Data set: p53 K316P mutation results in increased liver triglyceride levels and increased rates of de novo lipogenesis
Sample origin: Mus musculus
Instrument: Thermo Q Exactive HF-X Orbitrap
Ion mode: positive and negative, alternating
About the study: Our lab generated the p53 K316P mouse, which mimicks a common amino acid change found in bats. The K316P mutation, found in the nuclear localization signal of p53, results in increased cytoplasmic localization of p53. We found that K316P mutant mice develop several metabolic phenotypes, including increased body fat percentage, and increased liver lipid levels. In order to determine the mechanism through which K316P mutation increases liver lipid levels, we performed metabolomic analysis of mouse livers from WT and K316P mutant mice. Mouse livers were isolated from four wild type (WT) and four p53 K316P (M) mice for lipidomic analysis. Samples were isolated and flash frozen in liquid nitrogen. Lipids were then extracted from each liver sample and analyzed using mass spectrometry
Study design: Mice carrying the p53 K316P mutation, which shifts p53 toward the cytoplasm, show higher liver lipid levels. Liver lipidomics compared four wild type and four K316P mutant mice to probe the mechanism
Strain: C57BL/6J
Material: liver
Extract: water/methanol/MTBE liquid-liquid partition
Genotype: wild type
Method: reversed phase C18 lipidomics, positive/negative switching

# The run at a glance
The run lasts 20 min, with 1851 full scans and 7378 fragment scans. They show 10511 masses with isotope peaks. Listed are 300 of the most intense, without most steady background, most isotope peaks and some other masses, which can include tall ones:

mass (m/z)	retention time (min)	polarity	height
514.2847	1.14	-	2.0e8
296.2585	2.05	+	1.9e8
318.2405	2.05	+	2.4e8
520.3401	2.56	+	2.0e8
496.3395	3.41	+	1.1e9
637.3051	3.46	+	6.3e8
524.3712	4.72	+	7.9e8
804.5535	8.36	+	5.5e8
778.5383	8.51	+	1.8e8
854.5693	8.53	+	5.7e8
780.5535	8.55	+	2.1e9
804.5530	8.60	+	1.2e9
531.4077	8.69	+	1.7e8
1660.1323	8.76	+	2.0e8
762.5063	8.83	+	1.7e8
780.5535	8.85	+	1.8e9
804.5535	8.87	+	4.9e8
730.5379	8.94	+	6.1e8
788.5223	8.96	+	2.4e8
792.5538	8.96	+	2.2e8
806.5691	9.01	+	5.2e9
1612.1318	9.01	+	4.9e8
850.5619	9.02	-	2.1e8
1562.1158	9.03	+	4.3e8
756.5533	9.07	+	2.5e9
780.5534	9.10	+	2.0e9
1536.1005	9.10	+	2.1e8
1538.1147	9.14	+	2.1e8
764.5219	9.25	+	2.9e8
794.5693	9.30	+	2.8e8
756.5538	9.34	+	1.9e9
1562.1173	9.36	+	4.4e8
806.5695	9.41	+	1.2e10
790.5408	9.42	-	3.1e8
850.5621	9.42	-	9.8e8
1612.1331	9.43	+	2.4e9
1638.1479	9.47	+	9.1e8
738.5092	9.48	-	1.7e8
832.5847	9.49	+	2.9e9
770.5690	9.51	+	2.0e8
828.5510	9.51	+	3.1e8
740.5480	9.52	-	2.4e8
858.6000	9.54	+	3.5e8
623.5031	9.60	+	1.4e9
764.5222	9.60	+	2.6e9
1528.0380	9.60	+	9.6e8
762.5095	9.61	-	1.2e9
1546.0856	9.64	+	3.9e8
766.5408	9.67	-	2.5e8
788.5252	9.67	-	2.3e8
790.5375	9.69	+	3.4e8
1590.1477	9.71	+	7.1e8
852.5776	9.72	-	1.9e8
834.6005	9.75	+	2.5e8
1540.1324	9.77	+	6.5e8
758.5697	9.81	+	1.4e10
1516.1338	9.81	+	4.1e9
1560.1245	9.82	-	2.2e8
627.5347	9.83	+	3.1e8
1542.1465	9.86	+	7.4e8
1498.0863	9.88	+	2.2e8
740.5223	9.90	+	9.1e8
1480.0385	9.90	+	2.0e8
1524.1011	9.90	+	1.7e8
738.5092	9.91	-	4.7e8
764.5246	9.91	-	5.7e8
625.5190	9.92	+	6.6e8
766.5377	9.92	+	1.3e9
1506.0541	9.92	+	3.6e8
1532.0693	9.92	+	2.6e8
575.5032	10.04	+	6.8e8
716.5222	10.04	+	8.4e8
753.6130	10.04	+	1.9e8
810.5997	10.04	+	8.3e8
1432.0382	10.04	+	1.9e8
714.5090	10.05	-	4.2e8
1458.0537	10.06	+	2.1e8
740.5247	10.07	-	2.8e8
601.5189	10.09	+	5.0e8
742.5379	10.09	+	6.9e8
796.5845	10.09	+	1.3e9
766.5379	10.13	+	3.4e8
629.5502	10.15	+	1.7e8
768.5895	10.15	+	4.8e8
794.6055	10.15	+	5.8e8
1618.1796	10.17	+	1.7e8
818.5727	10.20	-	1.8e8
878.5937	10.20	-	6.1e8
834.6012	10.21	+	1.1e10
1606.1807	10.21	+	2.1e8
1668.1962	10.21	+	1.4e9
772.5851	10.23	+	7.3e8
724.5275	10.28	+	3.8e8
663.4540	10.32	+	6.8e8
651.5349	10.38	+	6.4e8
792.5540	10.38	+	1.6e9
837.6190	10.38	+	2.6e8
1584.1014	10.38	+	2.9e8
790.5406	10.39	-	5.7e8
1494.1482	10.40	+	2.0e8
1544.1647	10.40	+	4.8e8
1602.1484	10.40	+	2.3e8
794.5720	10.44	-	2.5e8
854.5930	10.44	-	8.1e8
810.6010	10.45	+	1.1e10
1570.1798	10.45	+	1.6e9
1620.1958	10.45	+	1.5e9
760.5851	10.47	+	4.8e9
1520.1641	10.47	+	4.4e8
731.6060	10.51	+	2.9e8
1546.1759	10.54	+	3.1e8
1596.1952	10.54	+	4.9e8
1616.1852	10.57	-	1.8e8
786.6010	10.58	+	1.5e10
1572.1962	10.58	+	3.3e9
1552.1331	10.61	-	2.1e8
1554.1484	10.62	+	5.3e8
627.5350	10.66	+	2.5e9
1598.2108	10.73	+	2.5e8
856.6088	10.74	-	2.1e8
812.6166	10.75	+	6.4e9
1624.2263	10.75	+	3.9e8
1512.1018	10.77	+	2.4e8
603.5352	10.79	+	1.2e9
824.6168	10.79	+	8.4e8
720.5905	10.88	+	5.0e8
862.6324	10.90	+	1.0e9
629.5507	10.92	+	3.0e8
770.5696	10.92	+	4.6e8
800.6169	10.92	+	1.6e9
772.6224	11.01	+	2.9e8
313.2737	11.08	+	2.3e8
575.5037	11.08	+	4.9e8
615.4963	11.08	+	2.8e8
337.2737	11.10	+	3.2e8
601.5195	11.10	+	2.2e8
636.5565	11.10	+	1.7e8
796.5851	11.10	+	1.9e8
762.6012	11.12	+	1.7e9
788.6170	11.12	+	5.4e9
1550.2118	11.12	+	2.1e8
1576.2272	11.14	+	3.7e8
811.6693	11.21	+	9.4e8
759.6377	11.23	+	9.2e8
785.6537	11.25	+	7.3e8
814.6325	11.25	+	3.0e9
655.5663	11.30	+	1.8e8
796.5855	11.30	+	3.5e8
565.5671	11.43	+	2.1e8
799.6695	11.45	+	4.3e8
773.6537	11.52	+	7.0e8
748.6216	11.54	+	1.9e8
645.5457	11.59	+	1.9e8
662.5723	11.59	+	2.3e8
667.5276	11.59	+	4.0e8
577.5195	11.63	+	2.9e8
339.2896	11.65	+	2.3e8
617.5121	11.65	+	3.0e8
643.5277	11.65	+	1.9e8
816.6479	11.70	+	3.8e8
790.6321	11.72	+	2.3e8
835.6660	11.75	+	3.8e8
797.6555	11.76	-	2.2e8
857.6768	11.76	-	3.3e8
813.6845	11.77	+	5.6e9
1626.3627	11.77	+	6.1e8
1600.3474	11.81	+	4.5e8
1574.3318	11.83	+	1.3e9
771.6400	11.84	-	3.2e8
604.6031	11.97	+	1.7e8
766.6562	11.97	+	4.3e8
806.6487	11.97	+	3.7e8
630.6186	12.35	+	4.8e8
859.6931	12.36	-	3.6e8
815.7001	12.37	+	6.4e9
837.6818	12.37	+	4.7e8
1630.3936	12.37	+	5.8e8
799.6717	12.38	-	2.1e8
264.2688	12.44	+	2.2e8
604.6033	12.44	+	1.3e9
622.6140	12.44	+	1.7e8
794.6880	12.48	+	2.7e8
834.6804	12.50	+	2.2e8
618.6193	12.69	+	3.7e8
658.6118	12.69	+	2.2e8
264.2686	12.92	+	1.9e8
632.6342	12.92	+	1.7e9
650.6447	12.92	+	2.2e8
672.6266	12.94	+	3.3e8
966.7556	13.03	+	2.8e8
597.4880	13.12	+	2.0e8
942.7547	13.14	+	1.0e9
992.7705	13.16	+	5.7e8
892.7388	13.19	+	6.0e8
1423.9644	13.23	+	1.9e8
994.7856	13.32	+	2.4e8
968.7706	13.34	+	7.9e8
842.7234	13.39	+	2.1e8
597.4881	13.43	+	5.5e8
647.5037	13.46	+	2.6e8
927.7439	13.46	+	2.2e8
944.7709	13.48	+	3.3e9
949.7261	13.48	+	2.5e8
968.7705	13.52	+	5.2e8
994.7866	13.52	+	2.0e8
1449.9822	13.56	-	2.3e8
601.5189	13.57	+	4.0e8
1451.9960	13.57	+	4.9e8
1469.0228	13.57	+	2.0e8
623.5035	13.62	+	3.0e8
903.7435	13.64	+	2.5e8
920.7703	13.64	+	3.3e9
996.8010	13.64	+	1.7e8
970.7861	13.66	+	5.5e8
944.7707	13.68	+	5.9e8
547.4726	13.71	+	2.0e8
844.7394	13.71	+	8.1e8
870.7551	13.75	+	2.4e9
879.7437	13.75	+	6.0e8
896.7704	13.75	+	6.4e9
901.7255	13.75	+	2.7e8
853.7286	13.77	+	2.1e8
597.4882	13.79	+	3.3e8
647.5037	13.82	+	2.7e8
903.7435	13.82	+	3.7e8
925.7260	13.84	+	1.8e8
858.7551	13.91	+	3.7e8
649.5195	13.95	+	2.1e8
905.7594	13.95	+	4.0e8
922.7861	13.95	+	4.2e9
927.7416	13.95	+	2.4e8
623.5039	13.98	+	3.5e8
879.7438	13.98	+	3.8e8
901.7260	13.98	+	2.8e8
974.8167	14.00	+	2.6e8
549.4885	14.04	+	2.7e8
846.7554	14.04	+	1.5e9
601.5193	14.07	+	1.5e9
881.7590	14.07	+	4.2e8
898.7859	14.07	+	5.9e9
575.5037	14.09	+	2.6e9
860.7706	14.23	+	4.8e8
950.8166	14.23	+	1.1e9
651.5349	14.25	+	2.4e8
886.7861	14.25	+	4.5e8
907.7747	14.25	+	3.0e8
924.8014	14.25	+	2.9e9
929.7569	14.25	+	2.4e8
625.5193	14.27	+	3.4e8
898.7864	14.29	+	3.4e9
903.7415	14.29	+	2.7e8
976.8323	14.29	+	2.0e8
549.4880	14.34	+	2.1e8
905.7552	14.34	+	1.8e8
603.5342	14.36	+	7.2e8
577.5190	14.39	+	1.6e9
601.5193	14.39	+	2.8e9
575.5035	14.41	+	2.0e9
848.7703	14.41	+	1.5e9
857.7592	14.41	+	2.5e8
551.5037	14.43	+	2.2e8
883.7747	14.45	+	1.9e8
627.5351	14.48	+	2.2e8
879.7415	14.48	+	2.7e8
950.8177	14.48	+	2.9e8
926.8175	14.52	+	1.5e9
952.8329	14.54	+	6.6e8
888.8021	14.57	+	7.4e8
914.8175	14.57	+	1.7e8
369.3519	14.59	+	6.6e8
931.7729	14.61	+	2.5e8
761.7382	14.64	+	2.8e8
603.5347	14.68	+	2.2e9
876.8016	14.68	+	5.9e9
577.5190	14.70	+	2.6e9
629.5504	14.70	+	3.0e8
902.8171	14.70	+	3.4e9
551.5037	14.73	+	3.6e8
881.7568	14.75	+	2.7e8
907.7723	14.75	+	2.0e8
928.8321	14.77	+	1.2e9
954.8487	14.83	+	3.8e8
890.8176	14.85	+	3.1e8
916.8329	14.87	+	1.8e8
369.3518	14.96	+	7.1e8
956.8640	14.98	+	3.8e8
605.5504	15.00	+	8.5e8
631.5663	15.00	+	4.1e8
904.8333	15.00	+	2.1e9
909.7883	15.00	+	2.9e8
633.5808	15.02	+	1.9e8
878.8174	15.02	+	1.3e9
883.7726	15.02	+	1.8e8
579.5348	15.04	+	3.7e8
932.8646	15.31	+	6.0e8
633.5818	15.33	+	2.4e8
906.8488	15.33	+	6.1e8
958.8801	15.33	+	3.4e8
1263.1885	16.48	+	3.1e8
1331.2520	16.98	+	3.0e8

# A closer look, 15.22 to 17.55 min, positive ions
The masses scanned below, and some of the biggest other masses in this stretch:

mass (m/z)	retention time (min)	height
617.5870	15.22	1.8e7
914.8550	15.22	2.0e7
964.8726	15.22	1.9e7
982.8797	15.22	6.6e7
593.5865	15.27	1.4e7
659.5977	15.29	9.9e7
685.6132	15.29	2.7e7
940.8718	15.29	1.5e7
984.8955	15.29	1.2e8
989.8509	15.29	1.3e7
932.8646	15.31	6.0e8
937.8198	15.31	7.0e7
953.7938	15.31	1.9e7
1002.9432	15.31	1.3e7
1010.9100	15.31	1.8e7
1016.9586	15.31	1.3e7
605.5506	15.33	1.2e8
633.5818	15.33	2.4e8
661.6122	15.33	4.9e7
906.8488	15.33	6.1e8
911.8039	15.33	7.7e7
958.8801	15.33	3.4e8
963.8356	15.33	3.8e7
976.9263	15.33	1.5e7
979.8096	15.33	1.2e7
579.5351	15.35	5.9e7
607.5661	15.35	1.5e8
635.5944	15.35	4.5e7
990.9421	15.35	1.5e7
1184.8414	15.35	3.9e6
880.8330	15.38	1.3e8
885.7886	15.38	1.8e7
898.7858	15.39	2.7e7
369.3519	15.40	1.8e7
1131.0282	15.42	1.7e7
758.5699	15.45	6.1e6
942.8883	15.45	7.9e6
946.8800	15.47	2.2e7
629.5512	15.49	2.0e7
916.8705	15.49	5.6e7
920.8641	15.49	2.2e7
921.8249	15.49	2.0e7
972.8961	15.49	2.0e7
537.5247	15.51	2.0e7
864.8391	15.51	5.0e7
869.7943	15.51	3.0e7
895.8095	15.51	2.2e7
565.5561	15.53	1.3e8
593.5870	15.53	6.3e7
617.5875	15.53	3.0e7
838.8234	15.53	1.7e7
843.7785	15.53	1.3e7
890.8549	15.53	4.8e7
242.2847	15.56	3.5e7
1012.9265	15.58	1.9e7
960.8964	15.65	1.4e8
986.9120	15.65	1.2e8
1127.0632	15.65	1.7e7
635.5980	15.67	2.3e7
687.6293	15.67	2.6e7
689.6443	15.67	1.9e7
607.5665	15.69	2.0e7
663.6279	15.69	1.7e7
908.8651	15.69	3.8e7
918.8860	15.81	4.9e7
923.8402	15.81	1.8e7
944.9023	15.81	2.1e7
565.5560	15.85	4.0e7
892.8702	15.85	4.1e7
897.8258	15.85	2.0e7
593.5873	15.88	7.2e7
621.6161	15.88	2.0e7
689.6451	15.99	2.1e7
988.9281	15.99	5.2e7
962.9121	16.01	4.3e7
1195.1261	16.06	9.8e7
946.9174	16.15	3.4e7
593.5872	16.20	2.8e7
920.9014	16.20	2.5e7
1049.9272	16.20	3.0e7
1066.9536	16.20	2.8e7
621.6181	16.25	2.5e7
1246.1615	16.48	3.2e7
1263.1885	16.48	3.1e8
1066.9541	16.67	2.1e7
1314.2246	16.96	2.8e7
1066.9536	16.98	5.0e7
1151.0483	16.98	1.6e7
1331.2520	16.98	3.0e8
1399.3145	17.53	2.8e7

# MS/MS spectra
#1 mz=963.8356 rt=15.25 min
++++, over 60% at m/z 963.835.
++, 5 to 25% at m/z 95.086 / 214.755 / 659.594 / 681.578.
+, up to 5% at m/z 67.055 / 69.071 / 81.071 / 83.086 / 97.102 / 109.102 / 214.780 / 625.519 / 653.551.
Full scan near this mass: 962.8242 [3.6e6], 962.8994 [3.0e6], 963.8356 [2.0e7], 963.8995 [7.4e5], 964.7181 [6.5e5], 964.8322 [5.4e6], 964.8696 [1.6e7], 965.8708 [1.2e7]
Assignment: Composition C61H112NaO6+; not identified further. Class: Glycerolipids. A better scan would help confirm this.
Annotated peaks:
- 67.055 = C5H7+
- 69.071 = C5H9+
- 81.071 = C6H9+
- 83.086 = C6H11+
- 95.086 = C7H11+
- 97.102 = C7H13+
- 109.102 = C8H13+
- 963.835 = precursor

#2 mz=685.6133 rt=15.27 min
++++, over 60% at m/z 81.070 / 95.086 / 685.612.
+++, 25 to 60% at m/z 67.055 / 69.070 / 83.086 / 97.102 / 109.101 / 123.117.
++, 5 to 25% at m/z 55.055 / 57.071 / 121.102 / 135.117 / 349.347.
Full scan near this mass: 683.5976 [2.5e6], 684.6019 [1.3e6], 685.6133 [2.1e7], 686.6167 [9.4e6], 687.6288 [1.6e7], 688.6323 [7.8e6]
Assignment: Ion C45H81O4+, likely [M+H-H2O]+ of C45H82O5; structure open.
Annotated peaks:
- 55.055 = C4H7+
- 57.071 = C4H9+
- 67.055 = C5H7+
- 69.070 = C5H9+
- 81.070 = C6H9+
- 83.086 = C6H11+
- 95.086 = C7H11+
- 97.102 = C7H13+
- 109.101 = C8H13+
- 121.102 = C9H13+
- 123.117 = C9H15+
- 135.117 = C10H15+
- 349.347 = C24H45O+
- 685.612 = precursor

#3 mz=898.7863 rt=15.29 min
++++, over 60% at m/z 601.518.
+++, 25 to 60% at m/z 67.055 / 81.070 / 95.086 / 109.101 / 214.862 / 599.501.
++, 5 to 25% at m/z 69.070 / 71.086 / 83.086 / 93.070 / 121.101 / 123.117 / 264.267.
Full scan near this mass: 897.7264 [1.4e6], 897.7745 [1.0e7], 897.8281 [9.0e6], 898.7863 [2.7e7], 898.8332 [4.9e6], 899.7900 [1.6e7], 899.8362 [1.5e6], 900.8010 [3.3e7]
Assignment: Composition C57H104NO6+; not identified further.
Annotated peaks:
- 67.055 = C5H7+
- 69.070 = C5H9+
- 71.086 = C5H11+
- 81.070 = C6H9+
- 83.086 = C6H11+
- 93.070 = C7H9+
- 95.086 = C7H11+
- 109.101 = C8H13+
- 121.101 = C9H13+
- 123.117 = C9H15+

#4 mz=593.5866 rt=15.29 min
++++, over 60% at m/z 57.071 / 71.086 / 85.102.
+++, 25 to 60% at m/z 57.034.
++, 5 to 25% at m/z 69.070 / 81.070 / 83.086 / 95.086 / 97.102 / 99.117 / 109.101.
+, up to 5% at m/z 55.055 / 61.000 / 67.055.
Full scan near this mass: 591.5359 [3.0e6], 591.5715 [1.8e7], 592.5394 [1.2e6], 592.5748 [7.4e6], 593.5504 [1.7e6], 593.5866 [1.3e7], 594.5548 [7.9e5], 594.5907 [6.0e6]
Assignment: Tentative formulas, best first: C39H77O3+, score 0.89. Top candidate: [M+H]+ of C39H76O3. Assuming C39H77O3+: assigned ions: 109.101 C8H13+, 99.117 C7H15+, 97.102 C7H13+, 95.086 C7H11+, 85.102 C6H13+, 83.086 C6H11+, 81.070 C6H9+, 71.086 C5H11+, 69.070 C5H9+, 67.055 C5H7+, 57.071 C4H9+, 57.034 C3H5O+. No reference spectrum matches.

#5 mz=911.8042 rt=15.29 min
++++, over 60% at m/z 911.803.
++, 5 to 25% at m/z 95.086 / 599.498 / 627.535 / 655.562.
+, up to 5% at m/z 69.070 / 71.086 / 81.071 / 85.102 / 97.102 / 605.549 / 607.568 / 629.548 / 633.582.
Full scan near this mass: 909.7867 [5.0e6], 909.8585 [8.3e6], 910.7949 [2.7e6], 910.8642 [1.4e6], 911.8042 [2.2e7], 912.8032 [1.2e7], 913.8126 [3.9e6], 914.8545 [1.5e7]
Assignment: Tentative composition C57H108NaO6+. Class: Glycerolipids.
Annotated peaks:
- 69.070 = C5H9+
- 71.086 = C5H11+
- 81.071 = C6H9+
- 85.102 = C6H13+
- 95.086 = C7H11+
- 97.102 = C7H13+
- 605.549 = C37H74NaO4+
- 627.535 = C39H72NaO4+
- 629.548 = C39H74NaO4+
- 911.803 = precursor

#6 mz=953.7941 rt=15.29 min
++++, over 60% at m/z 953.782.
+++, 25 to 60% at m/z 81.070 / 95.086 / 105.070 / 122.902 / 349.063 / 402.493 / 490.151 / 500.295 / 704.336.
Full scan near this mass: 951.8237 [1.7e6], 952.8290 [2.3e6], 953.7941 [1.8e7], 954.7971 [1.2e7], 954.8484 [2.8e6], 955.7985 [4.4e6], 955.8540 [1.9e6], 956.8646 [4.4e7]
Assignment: Composition C59H110KO6+; not identified further. Another ion of the same compound would help confirm this.

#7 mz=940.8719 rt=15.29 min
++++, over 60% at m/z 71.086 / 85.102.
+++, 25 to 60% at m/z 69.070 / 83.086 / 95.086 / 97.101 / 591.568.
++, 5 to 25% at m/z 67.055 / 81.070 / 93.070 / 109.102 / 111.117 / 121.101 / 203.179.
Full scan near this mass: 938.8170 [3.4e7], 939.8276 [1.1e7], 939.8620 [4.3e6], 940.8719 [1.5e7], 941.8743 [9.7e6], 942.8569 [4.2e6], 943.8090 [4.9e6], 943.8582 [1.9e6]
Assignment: Tentative composition C61H114NO5+.
Annotated peaks:
- 67.055 = C5H7+
- 69.070 = C5H9+
- 71.086 = C5H11+
- 81.070 = C6H9+
- 83.086 = C6H11+
- 85.102 = C6H13+
- 93.070 = C7H9+
- 95.086 = C7H11+
- 97.101 = C7H13+
- 109.102 = C8H13+
- 111.117 = C8H15+
- 121.101 = C9H13+

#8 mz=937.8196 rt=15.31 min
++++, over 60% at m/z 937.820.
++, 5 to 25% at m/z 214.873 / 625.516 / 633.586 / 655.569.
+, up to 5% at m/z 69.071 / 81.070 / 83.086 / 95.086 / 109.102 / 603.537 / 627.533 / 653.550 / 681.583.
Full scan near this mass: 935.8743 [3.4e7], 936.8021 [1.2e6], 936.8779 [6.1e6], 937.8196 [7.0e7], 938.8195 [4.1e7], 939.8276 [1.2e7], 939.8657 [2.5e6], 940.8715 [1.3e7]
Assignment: Appears at about the same time as scan 6, and together they fit one molecule, C59H110O6, as [M+K]+ there and [M+Na]+ here. That would make the ion C59H110NaO6+.
Annotated peaks:
- 69.071 = C5H9+
- 81.070 = C6H9+
- 83.086 = C6H11+
- 95.086 = C7H11+
- 109.102 = C8H13+
- 627.533 = C39H72NaO4+
- 633.586 = C41H77O4+
- 653.550 = C41H74NaO4+
- 681.583 = C43H78NaO4+
- 937.820 = precursor

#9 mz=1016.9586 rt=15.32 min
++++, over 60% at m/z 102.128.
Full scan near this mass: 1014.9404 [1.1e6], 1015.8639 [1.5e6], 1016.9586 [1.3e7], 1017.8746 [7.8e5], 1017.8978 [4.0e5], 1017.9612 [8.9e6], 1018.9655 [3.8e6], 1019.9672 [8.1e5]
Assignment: Tentative composition C65H126NO6+.

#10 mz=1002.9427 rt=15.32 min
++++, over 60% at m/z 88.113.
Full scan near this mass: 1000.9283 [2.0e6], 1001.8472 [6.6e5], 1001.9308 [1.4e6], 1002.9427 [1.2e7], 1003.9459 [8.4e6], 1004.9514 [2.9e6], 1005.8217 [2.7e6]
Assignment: Tentative composition C64H124NO6+. A better scan would help confirm this.

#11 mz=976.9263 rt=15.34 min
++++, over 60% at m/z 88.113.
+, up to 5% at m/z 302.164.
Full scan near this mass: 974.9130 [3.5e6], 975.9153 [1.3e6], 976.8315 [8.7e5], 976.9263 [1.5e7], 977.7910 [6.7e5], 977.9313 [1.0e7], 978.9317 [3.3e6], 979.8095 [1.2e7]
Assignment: Tentative composition C62H122NO6+.

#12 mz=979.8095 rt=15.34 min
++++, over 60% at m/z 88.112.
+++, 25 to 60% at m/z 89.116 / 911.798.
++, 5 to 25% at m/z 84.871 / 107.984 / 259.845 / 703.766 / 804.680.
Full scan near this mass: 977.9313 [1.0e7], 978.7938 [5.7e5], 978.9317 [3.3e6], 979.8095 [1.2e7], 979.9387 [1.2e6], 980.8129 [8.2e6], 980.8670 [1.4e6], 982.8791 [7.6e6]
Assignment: Comes out with scan 1, and together they fit one molecule, C61H112O6, as [M+Na]+ there and [M+K]+ here. That would make the ion C61H112KO6+.

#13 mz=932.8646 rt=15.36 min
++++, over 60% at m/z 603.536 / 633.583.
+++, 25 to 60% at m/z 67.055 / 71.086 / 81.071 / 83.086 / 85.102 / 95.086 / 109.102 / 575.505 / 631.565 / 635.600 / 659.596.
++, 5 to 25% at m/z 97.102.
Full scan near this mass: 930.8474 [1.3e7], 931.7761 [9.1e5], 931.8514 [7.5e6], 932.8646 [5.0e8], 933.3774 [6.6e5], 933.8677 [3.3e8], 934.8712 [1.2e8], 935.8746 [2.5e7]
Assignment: Appears at about the same time as scan 8, and the two masses fit one molecule, C59H110O6, as [M+Na]+ there and [M+NH4]+ here. Lipid: TG 56:2 (C59H110O6, [M+NH4]+).
Annotated peaks:
- 67.055 = C5H7+
- 71.086 = C5H11+
- 81.071 = C6H9+
- 83.086 = C6H11+
- 85.102 = C6H13+
- 95.086 = C7H11+
- 97.102 = C7H13+
- 109.102 = C8H13+
- 575.505 = C37H67O4+
- 603.536 = C39H71O4+
- 633.583 = C41H77O4+
- 635.600 = C41H79O4+

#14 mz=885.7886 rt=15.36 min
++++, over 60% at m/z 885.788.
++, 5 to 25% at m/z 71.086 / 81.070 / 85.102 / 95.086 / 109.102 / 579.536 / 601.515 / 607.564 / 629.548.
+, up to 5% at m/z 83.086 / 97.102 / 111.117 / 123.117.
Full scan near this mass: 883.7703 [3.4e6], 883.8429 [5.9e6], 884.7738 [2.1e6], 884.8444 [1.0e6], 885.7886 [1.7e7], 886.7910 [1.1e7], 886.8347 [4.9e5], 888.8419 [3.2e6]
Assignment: Composition C55H106NaO6+; not identified further. Class: Glycerolipids.
Annotated peaks:
- 71.086 = C5H11+
- 81.070 = C6H9+
- 83.086 = C6H11+
- 85.102 = C6H13+
- 95.086 = C7H11+
- 97.102 = C7H13+
- 109.102 = C8H13+
- 111.117 = C8H15+
- 123.117 = C9H15+
- 607.564 = C37H76NaO4+
- 629.548 = C39H74NaO4+
- 885.788 = precursor

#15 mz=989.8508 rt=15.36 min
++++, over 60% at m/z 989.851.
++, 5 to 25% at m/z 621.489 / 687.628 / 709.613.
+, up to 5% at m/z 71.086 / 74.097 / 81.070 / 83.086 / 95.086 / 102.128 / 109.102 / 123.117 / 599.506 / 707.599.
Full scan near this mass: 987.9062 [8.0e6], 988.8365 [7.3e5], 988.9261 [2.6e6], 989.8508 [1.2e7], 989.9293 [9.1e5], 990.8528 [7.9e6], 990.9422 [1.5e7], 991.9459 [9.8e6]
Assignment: Ion C63H114NaO6+, likely [M+Na]+ of C63H114O6; structure open. A better scan would help confirm this.
Annotated peaks:
- 71.086 = C5H11+
- 81.070 = C6H9+
- 83.086 = C6H11+
- 95.086 = C7H11+
- 109.102 = C8H13+
- 123.117 = C9H15+
- 621.489 = C39H66NaO4+
- 989.851 = precursor

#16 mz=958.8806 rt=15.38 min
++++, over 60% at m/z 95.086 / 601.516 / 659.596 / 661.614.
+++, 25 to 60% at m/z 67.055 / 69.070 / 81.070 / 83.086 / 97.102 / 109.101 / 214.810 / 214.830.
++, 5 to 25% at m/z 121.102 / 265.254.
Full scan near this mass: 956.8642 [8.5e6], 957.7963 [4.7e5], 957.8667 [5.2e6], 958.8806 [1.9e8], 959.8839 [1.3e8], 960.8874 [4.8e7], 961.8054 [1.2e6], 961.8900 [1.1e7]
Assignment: Appears at about the same time as scan 1, and together they fit one molecule, C61H112O6, as [M+Na]+ there and [M+NH4]+ here. [M+NH4]+ of TG 58:3, C61H112O6 (rule-based lipid annotation).
Annotated peaks:
- 67.055 = C5H7+
- 69.070 = C5H9+
- 81.070 = C6H9+
- 83.086 = C6H11+
- 95.086 = C7H11+
- 97.102 = C7H13+
- 109.101 = C8H13+
- 121.102 = C9H13+
- 265.254 = C18H33O+
- 661.614 = C43H81O4+

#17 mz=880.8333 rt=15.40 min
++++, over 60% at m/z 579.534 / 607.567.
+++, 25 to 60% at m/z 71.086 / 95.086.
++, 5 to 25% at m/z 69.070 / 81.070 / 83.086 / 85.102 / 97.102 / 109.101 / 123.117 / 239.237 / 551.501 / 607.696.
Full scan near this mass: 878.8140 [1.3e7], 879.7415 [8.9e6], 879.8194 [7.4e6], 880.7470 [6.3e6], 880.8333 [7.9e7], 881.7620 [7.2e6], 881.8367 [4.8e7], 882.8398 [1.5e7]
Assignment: Lipid: TG 52:0 (C55H106O6, [M+NH4]+).
Annotated peaks:
- 69.070 = C5H9+
- 71.086 = C5H11+
- 81.070 = C6H9+
- 83.086 = C6H11+
- 85.102 = C6H13+
- 95.086 = C7H11+
- 97.102 = C7H13+
- 109.101 = C8H13+
- 123.117 = C9H15+
- 239.237 = C16H31O+
- 579.534 = C37H71O4+
- 607.567 = C39H75O4+

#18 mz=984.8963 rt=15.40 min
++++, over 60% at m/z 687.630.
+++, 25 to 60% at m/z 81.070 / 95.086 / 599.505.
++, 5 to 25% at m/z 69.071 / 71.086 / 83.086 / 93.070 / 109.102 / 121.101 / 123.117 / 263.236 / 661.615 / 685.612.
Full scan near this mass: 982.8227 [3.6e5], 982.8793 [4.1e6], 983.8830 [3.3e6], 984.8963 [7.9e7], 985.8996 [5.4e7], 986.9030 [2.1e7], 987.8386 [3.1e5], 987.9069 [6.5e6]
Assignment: Comes out with scan 15, and together they fit one molecule, C63H114O6, as [M+Na]+ there and [M+NH4]+ here. Lipid: TG 60:4 (C63H114O6, [M+NH4]+). Sum composition; the individual chains are not resolved.
Annotated peaks:
- 69.071 = C5H9+
- 71.086 = C5H11+
- 81.070 = C6H9+
- 83.086 = C6H11+
- 93.070 = C7H9+
- 95.086 = C7H11+
- 109.102 = C8H13+
- 121.101 = C9H13+
- 123.117 = C9H15+
- 599.505 = C39H67O4+
- 661.615 = C43H81O4+
- 687.630 = C45H83O4+

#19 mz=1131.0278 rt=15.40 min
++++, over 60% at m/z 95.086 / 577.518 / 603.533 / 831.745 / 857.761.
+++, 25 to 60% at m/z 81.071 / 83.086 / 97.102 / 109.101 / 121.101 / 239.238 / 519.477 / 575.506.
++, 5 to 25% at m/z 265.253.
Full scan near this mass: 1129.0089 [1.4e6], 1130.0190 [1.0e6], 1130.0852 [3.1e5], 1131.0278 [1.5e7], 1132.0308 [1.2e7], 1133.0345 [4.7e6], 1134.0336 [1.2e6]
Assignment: Tentative composition C71H136NO8+.
Annotated peaks:
- 81.071 = C6H9+
- 83.086 = C6H11+
- 95.086 = C7H11+
- 97.102 = C7H13+
- 109.101 = C8H13+
- 121.101 = C9H13+
- 239.238 = C16H31O+
- 265.253 = C18H33O+
- 519.477 = C34H63O3+
- 831.745 = C53H99O6+
- 857.761 = C55H101O6+

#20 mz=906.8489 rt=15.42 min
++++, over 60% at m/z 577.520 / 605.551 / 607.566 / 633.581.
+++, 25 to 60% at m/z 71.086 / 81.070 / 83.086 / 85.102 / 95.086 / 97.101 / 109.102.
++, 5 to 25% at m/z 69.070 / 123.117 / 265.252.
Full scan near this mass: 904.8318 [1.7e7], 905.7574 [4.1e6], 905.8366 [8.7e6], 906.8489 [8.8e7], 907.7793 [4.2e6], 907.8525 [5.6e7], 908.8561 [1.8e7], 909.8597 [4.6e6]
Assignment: triacylglycerol; TG 54:1; C57H108O6; [M+NH4]+.
Annotated peaks:
- 69.070 = C5H9+
- 71.086 = C5H11+
- 81.070 = C6H9+
- 83.086 = C6H11+
- 85.102 = C6H13+
- 95.086 = C7H11+
- 97.101 = C7H13+
- 109.102 = C8H13+
- 123.117 = C9H15+
- 577.520 = C37H69O4+
- 605.551 = C39H73O4+
- 607.566 = C39H75O4+
- 633.581 = C41H77O4+

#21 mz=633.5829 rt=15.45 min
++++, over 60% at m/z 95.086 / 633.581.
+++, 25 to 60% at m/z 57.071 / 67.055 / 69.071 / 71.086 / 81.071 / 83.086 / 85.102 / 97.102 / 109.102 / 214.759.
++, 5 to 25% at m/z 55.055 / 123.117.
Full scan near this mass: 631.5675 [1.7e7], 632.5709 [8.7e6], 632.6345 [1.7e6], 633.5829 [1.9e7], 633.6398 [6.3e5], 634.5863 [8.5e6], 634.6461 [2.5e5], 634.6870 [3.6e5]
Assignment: Appears at about the same time as scan 13, whose fragments include this mass, so it may be a piece broken off in the ion source. Going by this scan only: Composition C41H77O4+; not identified further. Class: Glycerolipids.
Annotated peaks:
- 55.055 = C4H7+
- 57.071 = C4H9+
- 67.055 = C5H7+
- 69.071 = C5H9+
- 71.086 = C5H11+
- 81.071 = C6H9+
- 83.086 = C6H11+
- 85.102 = C6H13+
- 95.086 = C7H11+
- 97.102 = C7H13+
- 109.102 = C8H13+
- 123.117 = C9H15+
- 633.581 = precursor

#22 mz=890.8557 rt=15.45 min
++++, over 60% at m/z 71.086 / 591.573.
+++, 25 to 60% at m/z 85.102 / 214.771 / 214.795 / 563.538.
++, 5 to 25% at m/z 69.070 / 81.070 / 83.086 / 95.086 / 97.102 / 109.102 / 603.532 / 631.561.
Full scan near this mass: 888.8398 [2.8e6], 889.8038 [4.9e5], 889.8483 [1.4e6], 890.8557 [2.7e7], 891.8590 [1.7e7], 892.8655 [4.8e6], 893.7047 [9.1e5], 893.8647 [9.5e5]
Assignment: Ion C57H112NO5+, likely [M+NH4]+ of C57H108O5; structure open.
Annotated peaks:
- 69.070 = C5H9+
- 71.086 = C5H11+
- 81.070 = C6H9+
- 83.086 = C6H11+
- 85.102 = C6H13+
- 95.086 = C7H11+
- 97.102 = C7H13+
- 109.102 = C8H13+
- 591.573 = C39H75O3+

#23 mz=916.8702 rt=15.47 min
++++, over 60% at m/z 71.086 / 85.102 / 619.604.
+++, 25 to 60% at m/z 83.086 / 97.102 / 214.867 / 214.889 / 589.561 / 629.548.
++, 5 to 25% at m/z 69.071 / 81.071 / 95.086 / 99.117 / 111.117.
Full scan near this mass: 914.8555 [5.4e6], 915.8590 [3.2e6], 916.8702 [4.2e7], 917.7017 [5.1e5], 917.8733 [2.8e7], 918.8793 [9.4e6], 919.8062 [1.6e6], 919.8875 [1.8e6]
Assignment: Tentative composition C59H114NO5+.
Annotated peaks:
- 69.071 = C5H9+
- 71.086 = C5H11+
- 81.071 = C6H9+
- 83.086 = C6H11+
- 85.102 = C6H13+
- 95.086 = C7H11+
- 97.102 = C7H13+
- 99.117 = C7H15+
- 111.117 = C8H15+
- 619.604 = C41H79O3+

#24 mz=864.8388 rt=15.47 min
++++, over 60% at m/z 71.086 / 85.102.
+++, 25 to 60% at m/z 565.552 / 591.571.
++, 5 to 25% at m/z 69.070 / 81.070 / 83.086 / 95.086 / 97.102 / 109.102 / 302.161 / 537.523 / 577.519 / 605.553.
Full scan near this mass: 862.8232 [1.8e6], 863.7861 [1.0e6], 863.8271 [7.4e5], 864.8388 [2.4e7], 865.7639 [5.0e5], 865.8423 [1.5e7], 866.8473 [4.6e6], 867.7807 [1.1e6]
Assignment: Tentative composition C55H110NO5+.
Annotated peaks:
- 69.070 = C5H9+
- 71.086 = C5H11+
- 81.070 = C6H9+
- 83.086 = C6H11+
- 85.102 = C6H13+
- 95.086 = C7H11+
- 97.102 = C7H13+
- 109.102 = C8H13+
- 591.571 = C39H75O3+

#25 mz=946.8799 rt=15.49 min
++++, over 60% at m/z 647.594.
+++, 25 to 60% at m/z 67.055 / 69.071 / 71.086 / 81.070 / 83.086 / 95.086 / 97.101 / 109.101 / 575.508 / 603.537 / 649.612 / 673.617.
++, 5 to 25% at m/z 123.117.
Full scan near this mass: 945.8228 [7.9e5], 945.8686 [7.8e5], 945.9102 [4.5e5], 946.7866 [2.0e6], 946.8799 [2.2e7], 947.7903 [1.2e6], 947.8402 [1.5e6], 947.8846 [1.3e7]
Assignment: Composition C60H116NO6+; not identified further.
Annotated peaks:
- 67.055 = C5H7+
- 69.071 = C5H9+
- 71.086 = C5H11+
- 81.070 = C6H9+
- 83.086 = C6H11+
- 95.086 = C7H11+
- 97.101 = C7H13+
- 109.101 = C8H13+
- 123.117 = C9H15+
- 575.508 = C37H67O4+
- 603.537 = C39H71O4+
- 673.617 = C44H81O4+

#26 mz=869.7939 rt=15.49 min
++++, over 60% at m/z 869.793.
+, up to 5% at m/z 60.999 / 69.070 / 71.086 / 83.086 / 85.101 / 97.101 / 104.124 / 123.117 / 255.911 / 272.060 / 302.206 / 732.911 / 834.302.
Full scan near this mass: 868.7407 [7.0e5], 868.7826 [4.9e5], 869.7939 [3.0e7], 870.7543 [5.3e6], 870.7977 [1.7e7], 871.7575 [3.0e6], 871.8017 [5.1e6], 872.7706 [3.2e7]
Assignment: Tentative composition C55H106NaO5+.
Annotated peaks:
- 69.070 = C5H9+
- 71.086 = C5H11+
- 83.086 = C6H11+
- 85.101 = C6H13+
- 97.101 = C7H13+
- 123.117 = C9H15+
- 869.793 = precursor

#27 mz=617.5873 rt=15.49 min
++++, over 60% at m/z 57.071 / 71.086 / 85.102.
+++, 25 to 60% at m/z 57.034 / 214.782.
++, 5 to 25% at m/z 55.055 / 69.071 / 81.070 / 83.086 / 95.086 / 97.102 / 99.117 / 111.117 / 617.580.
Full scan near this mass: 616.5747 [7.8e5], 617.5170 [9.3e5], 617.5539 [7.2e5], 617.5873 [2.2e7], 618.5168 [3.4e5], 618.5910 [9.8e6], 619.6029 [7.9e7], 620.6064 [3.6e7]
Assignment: Tentative formulas, best first: C41H77O3+, score 0.86. Top candidate: [M+H]+ of C41H76O3. Assuming C41H77O3+: assigned ions: 111.117 C8H15+, 99.117 C7H15+, 97.102 C7H13+, 95.086 C7H11+, 85.102 C6H13+, 83.086 C6H11+, 81.070 C6H9+, 71.086 C5H11+, 69.071 C5H9+, 57.071 C4H9+, 57.034 C3H5O+, 55.055 C4H7+. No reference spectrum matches.

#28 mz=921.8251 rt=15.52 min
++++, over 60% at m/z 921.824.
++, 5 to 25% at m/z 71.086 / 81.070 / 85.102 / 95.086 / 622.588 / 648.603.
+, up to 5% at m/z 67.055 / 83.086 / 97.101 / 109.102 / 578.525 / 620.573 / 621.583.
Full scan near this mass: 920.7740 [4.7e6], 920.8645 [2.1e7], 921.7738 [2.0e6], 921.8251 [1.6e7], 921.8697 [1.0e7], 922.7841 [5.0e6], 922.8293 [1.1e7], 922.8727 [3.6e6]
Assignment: Tentative composition C59H110NaO5+.
Annotated peaks:
- 67.055 = C5H7+
- 71.086 = C5H11+
- 81.070 = C6H9+
- 83.086 = C6H11+
- 85.102 = C6H13+
- 95.086 = C7H11+
- 97.101 = C7H13+
- 109.102 = C8H13+
- 921.824 = precursor

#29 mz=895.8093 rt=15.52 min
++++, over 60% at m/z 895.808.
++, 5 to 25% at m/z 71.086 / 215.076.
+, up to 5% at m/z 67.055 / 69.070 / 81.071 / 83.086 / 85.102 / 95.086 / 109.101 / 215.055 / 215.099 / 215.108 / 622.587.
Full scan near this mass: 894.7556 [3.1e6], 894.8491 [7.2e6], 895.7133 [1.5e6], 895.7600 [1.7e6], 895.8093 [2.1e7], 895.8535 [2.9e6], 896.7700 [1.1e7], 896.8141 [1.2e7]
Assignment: Appears at about the same time as scan 22, and the two masses fit one molecule, C57H108O5, as [M+NH4]+ there and [M+Na]+ here. The ion is then C57H108NaO5+.
Annotated peaks:
- 67.055 = C5H7+
- 69.070 = C5H9+
- 71.086 = C5H11+
- 81.071 = C6H9+
- 83.086 = C6H11+
- 85.102 = C6H13+
- 95.086 = C7H11+
- 109.101 = C8H13+
- 215.108 = C14H15O2+
- 895.808 = precursor

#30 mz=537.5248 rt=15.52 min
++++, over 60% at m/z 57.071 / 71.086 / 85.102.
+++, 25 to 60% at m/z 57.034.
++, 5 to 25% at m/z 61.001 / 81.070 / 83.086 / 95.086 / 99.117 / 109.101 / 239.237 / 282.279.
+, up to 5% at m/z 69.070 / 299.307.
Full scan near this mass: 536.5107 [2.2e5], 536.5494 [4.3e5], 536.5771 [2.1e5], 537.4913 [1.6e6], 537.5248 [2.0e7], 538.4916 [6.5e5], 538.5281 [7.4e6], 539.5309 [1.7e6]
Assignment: Tentative composition C35H69O3+.
Annotated peaks:
- 57.034 = C3H5O+
- 57.071 = C4H9+
- 69.070 = C5H9+
- 71.086 = C5H11+
- 81.070 = C6H9+
- 83.086 = C6H11+
- 85.102 = C6H13+
- 95.086 = C7H11+
- 99.117 = C7H15+
- 109.101 = C8H13+
- 239.237 = C16H31O+

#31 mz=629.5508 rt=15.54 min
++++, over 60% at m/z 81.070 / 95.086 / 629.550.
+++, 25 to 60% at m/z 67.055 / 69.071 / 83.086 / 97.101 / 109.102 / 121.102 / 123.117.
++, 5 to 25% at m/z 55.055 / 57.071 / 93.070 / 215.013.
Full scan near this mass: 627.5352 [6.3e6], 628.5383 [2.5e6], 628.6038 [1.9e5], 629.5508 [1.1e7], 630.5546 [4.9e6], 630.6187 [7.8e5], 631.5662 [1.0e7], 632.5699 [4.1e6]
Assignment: Tentative composition C41H73O4+.
Annotated peaks:
- 55.055 = C4H7+
- 57.071 = C4H9+
- 67.055 = C5H7+
- 69.071 = C5H9+
- 81.070 = C6H9+
- 83.086 = C6H11+
- 93.070 = C7H9+
- 95.086 = C7H11+
- 97.101 = C7H13+
- 109.102 = C8H13+
- 121.102 = C9H13+
- 123.117 = C9H15+
- 629.550 = precursor

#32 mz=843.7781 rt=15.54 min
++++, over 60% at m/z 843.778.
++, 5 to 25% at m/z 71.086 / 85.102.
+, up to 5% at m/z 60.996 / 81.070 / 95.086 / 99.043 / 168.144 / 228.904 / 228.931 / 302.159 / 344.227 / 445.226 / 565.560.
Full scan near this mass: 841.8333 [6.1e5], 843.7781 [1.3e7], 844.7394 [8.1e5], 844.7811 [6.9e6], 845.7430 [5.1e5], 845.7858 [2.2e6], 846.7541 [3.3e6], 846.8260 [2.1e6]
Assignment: Ion C53H104NaO5+, likely [M+Na]+ of C53H104O5; structure open. Class: Glycerolipids. A better scan would help confirm this.
Annotated peaks:
- 71.086 = C5H11+
- 81.070 = C6H9+
- 85.102 = C6H13+
- 95.086 = C7H11+
- 565.560 = C37H73O3+
- 843.778 = precursor

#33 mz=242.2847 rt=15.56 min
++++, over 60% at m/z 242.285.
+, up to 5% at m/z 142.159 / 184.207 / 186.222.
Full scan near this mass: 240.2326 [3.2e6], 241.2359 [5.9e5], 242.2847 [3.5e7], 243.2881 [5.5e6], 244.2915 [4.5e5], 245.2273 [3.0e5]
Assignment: Likely Tetrabutylammonium, CCCC[N+](CCCC)(CCCC)CCCC or a close isomer (C16H36N, [M]+). Class: Organonitrogen compounds.
Annotated peaks:
- 142.159 = C9H20N+
- 184.207 = C12H26N+
- 186.222 = C12H28N+
- 242.285 = precursor
Candidates for C16H36N [M]+, with the chance of each:
- Tetrabutylammonium, CCCC[N+](CCCC)(CCCC)CCCC, p=0.48
- not listed, p=0.52

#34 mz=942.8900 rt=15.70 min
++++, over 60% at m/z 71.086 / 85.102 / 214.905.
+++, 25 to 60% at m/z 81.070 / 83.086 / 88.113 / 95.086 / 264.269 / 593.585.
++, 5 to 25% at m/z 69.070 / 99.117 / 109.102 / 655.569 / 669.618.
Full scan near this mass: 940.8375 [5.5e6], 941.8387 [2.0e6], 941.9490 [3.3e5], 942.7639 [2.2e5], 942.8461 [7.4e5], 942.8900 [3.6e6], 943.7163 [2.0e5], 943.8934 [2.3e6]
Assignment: Low-mass fragments fit 109.102 C8H13+, 99.117 C7H15+, 95.086 C7H11+, 88.113 C5H14N+, 85.102 C6H13+, 83.086 C6H11+, 81.070 C6H9+, 71.086 C5H11+, 69.070 C5H9+. No formula scored well. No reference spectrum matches.

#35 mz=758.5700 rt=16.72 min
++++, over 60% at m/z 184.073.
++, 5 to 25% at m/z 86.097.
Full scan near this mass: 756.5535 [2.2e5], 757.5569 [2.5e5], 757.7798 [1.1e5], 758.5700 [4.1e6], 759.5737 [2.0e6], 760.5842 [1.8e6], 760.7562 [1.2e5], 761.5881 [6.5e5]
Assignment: [M+H]+ of PC 34:2, C42H80NO8P.
Annotated peaks:
- 86.097 = C5H12N+
- 184.073 = C5H15NO4P+

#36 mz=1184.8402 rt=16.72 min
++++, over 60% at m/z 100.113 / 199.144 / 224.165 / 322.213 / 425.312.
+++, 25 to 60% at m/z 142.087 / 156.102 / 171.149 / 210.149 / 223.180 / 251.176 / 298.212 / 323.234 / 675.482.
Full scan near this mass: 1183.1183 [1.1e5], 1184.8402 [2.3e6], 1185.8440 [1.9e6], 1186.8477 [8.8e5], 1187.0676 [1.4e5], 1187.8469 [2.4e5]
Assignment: [M+H]+ of C62H109N11O11; a weak lead is CC=CCC(C)C=C1C(=O)NC(CC)C(=O)N(C)CC(=O)N(C)C(CC(C)C)C(=O)NC(C(C)C)C(=O)N(C)C(CC(C)C)C(=O)NC(C)C(=O)NC(C)C(=O)N(C)C(CC(C)C)C(=O)N(C)C(CC(C)C)C(=O)N(C)C(C(C)C)C(=O)N1C or something close to it.
Annotated peaks:
- 100.113 = C6H14N+
- 142.087 = C7H12NO2+
- 156.102 = C8H14NO2+
- 171.149 = C9H19N2O+
- 199.144 = C10H19N2O2+
- 210.149 = C12H20NO2+
- 223.180 = C11H21N5+•
- 224.165 = C13H22NO2+
- 251.176 = C14H23N2O2+
- 322.213 = C17H28N3O3+
- 323.234 = C18H31N2O3+
Candidates, with the chance of each:
- CC=CCC(C)C=C1C(=O)NC(CC)C(=O)N(C)CC(=O)N(C)C(CC(C)C)C(=O)NC(C(C)C)C(=O)N(C)C(CC(C)C)C(=O)NC(C)C(=O)NC(C)C(=O)N(C)C(CC(C)C)C(=O)N(C)C(CC(C)C)C(=O)N(C)C(C(C)C)C(=O)N1C as [M+H]+, p=0.21
- CC=CCC(C)C1CC(C)C2C(=O)N(C)C1C(=O)NC(CC)C(=O)N(C)CC(=O)N(C)C(CC(C)C)C(=O)NC(C(C)C)C(=O)N(C)C(CC(C)C)C(=O)NC(C)C(=O)NC(C)C(=O)N(C)C(CC(C)C)C(=O)N(C)C(CC(C)C)C(=O)N2C as [M+H]+, p=0.05
- Isocyclosporin A, CC=CCC(C)C1OC(=O)C(C(C)C)N(C)C(=O)C(CC(C)C)N(C)C(=O)C(CC(C)C)N(C)C(=O)C(C)NC(=O)C(C)NC(=O)C(CC(C)C)N(C)C(=O)C(C(C)C)NC(=O)C(CC(C)C)N(C)C(=O)CN(C)C(=O)C(CC)NC(=O)C1NC as [M+H-H2O]+, p=0.03
- not listed, p=0.71

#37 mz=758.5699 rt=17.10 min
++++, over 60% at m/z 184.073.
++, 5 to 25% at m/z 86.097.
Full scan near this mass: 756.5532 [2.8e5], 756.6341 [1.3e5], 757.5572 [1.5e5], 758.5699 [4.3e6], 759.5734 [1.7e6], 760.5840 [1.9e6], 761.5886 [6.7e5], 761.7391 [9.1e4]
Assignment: [M+H]+ of PC 34:2, C42H80NO8P.
Annotated peaks:
- 86.097 = C5H12N+
- 184.073 = C5H15NO4P+

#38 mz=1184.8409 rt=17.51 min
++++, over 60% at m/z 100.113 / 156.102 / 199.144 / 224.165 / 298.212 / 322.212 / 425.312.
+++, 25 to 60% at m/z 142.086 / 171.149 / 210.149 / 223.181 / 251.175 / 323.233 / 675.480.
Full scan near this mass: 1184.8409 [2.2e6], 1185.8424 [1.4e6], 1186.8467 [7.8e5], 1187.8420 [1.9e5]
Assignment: [M+H]+ of C62H109N11O11; a weak lead is CC=CCC(C)C=C1C(=O)NC(CC)C(=O)N(C)CC(=O)N(C)C(CC(C)C)C(=O)NC(C(C)C)C(=O)N(C)C(CC(C)C)C(=O)NC(C)C(=O)NC(C)C(=O)N(C)C(CC(C)C)C(=O)N(C)C(CC(C)C)C(=O)N(C)C(C(C)C)C(=O)N1C or something close to it.
Annotated peaks:
- 100.113 = C6H14N+
- 142.086 = C7H12NO2+
- 156.102 = C8H14NO2+
- 199.144 = C10H19N2O2+
- 210.149 = C12H20NO2+
- 223.181 = C13H23N2O+
- 224.165 = C13H22NO2+
- 251.175 = C12H21N5O+•
- 323.233 = C18H31N2O3+
Candidates, with the chance of each:
- CC=CCC(C)C=C1C(=O)NC(CC)C(=O)N(C)CC(=O)N(C)C(CC(C)C)C(=O)NC(C(C)C)C(=O)N(C)C(CC(C)C)C(=O)NC(C)C(=O)NC(C)C(=O)N(C)C(CC(C)C)C(=O)N(C)C(CC(C)C)C(=O)N(C)C(C(C)C)C(=O)N1C as [M+H]+, p=0.21
- CC=CCC(C)C1CC(C)C2C(=O)N(C)C1C(=O)NC(CC)C(=O)N(C)CC(=O)N(C)C(CC(C)C)C(=O)NC(C(C)C)C(=O)N(C)C(CC(C)C)C(=O)NC(C)C(=O)NC(C)C(=O)N(C)C(CC(C)C)C(=O)N(C)C(CC(C)C)C(=O)N2C as [M+H]+, p=0.05
- Isocyclosporin A, CC=CCC(C)C1OC(=O)C(C(C)C)N(C)C(=O)C(CC(C)C)N(C)C(=O)C(CC(C)C)N(C)C(=O)C(C)NC(=O)C(C)NC(=O)C(CC(C)C)N(C)C(=O)C(C(C)C)NC(=O)C(CC(C)C)N(C)C(=O)CN(C)C(=O)C(CC)NC(=O)C1NC as [M+H-H2O]+, p=0.03
- not listed, p=0.71

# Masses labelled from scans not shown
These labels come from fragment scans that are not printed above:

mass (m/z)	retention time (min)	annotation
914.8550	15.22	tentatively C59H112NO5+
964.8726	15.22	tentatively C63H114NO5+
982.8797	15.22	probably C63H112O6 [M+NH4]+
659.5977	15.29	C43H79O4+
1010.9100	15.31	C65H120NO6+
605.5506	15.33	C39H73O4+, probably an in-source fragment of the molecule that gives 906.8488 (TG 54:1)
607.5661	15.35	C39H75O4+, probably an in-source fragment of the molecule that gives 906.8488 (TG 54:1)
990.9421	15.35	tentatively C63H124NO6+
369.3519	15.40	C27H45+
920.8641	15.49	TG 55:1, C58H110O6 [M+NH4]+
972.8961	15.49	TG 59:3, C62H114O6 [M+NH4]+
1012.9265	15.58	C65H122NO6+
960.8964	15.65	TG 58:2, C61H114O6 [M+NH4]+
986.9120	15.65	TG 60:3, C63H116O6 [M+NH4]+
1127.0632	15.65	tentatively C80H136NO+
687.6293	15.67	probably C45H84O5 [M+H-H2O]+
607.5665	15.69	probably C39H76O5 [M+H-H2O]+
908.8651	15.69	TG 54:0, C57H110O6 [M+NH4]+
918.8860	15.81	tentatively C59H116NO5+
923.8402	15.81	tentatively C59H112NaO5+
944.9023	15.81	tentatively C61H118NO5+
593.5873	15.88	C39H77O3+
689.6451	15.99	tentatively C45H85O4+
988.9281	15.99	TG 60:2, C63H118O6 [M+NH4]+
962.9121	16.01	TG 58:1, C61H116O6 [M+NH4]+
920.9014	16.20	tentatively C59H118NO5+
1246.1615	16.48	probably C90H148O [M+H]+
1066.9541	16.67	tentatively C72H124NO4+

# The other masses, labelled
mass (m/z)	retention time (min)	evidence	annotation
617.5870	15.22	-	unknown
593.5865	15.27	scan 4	unknown
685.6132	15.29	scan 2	probably C45H82O5 [M+H-H2O]+
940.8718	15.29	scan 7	tentatively C61H114NO5+
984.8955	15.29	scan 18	TG 60:4, C63H114O6 [M+NH4]+
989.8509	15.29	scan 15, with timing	probably [M+Na]+ of the molecule that gives 984.8955 (TG 60:4)
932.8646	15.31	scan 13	TG 56:2, C59H110O6 [M+NH4]+
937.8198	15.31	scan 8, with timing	probably [M+Na]+ of the molecule that gives 932.8646 (TG 56:2)
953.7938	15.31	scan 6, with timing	probably [M+K]+ of the molecule that gives 932.8646 (TG 56:2)
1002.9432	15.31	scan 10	tentatively C64H124NO6+
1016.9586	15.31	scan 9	tentatively C65H126NO6+
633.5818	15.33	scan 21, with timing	C41H77O4+, probably an in-source fragment of the molecule that gives 906.8488 (TG 54:1)
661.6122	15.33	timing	probably an in-source fragment of the molecule that gives 958.8801 (TG 58:3)
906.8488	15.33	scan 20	TG 54:1, C57H108O6 [M+NH4]+
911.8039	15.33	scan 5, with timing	probably [M+Na]+ of the molecule that gives 906.8488 (TG 54:1)
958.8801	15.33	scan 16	TG 58:3, C61H112O6 [M+NH4]+
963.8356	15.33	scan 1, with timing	probably [M+Na]+ of the molecule that gives 958.8801 (TG 58:3)
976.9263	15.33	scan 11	tentatively C62H122NO6+
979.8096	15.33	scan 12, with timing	probably [M+K]+ of the molecule that gives 958.8801 (TG 58:3)
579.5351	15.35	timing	probably an in-source fragment of the molecule that gives 880.8330 (TG 52:0)
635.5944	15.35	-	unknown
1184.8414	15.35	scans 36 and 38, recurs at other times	tentatively CC=CCC(C)C=C1C(=O)NC(CC)C(=O)N(C)CC(=O)N(C)C(CC(C)C)C(=O)NC(C(C)C)C(=O)N(C)C(CC(C)C)C(=O)NC(C)C(=O)NC(C)C(=O)N(C)C(CC(C)C)C(=O)N(C)C(CC(C)C)C(=O)N(C)C(C(C)C)C(=O)N1C or an isomer, C62H109N11O11 [M+H]+ (perhaps background, or a peak's tail)
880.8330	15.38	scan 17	TG 52:0, C55H106O6 [M+NH4]+
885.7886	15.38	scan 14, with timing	probably [M+Na]+ of the molecule that gives 880.8330 (TG 52:0)
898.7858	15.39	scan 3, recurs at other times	C57H104NO6+ (perhaps background, or a peak's tail)
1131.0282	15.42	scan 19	tentatively C71H136NO8+
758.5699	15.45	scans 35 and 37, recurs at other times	PC 34:2, C42H80NO8P [M+H]+ (perhaps background, or a peak's tail)
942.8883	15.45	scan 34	unknown
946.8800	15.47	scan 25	C60H116NO6+
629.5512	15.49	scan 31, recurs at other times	tentatively C41H73O4+ (perhaps background, or a peak's tail)
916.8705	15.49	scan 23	tentatively C59H114NO5+
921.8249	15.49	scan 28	tentatively C59H110NaO5+
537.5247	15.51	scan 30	tentatively C35H69O3+
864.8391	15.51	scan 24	tentatively C55H110NO5+
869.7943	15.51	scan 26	tentatively C55H106NaO5+
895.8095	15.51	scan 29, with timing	probably [M+Na]+ of the molecule that gives 890.8549 (C57H108O5)
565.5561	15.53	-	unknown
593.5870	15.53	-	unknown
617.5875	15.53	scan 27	unknown
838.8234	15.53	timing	probably [M+NH4]+ of the molecule that gives 843.7785 (C53H104O5)
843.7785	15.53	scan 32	probably C53H104O5 [M+Na]+
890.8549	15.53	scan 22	probably C57H108O5 [M+NH4]+
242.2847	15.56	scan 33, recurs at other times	likely Tetrabutylammonium or an isomer, C16H36N [M]+, usually a lab contaminant (perhaps background, or a peak's tail)
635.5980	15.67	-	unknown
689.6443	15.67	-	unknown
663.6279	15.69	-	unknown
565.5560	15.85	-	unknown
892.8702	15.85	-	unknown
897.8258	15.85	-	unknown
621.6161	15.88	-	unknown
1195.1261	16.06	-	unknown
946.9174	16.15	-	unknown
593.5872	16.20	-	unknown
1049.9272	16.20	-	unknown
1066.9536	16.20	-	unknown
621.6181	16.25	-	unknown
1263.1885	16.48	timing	probably [M+NH4]+ of the molecule that gives 1246.1615 (C90H148O)
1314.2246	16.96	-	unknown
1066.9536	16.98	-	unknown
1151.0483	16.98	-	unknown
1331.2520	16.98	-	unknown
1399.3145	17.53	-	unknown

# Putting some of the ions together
- At 15.29 min, 2 masses probably come from one molecule, TG 60:4 (C63H114O6): 984.8955 [M+NH4]+ and 989.8509 [M+Na]+.
- At 15.31 min, 3 masses probably come from one molecule, TG 56:2 (C59H110O6): 932.8646 [M+NH4]+, 937.8198 [M+Na]+ and 953.7938 [M+K]+.
- At 15.33 min, 5 masses probably come from one molecule, TG 54:1 (C57H108O6): 906.8488 [M+NH4]+, 911.8039 [M+Na]+, 605.5506 fragment, 607.5661 fragment and 633.5818 fragment.
- At 15.33 min, 4 masses probably come from one molecule, TG 58:3 (C61H112O6): 958.8801 [M+NH4]+, 963.8356 [M+Na]+, 979.8096 [M+K]+ and 661.6122 fragment.
- At 15.38 min, 3 masses probably come from one molecule, TG 52:0 (C55H106O6): 880.8330 [M+NH4]+, 885.7886 [M+Na]+ and 579.5351 fragment.
- At 15.53 min, 2 masses probably come from one molecule, C57H108O5: 890.8549 [M+NH4]+ and 895.8095 [M+Na]+.
- At 15.53 min, 2 masses probably come from one molecule, C53H104O5: 843.7785 [M+Na]+ and 838.8234 [M+NH4]+.
- At 16.48 min, 2 masses probably come from one molecule, C90H148O: 1246.1615 [M+H]+ and 1263.1885 [M+NH4]+.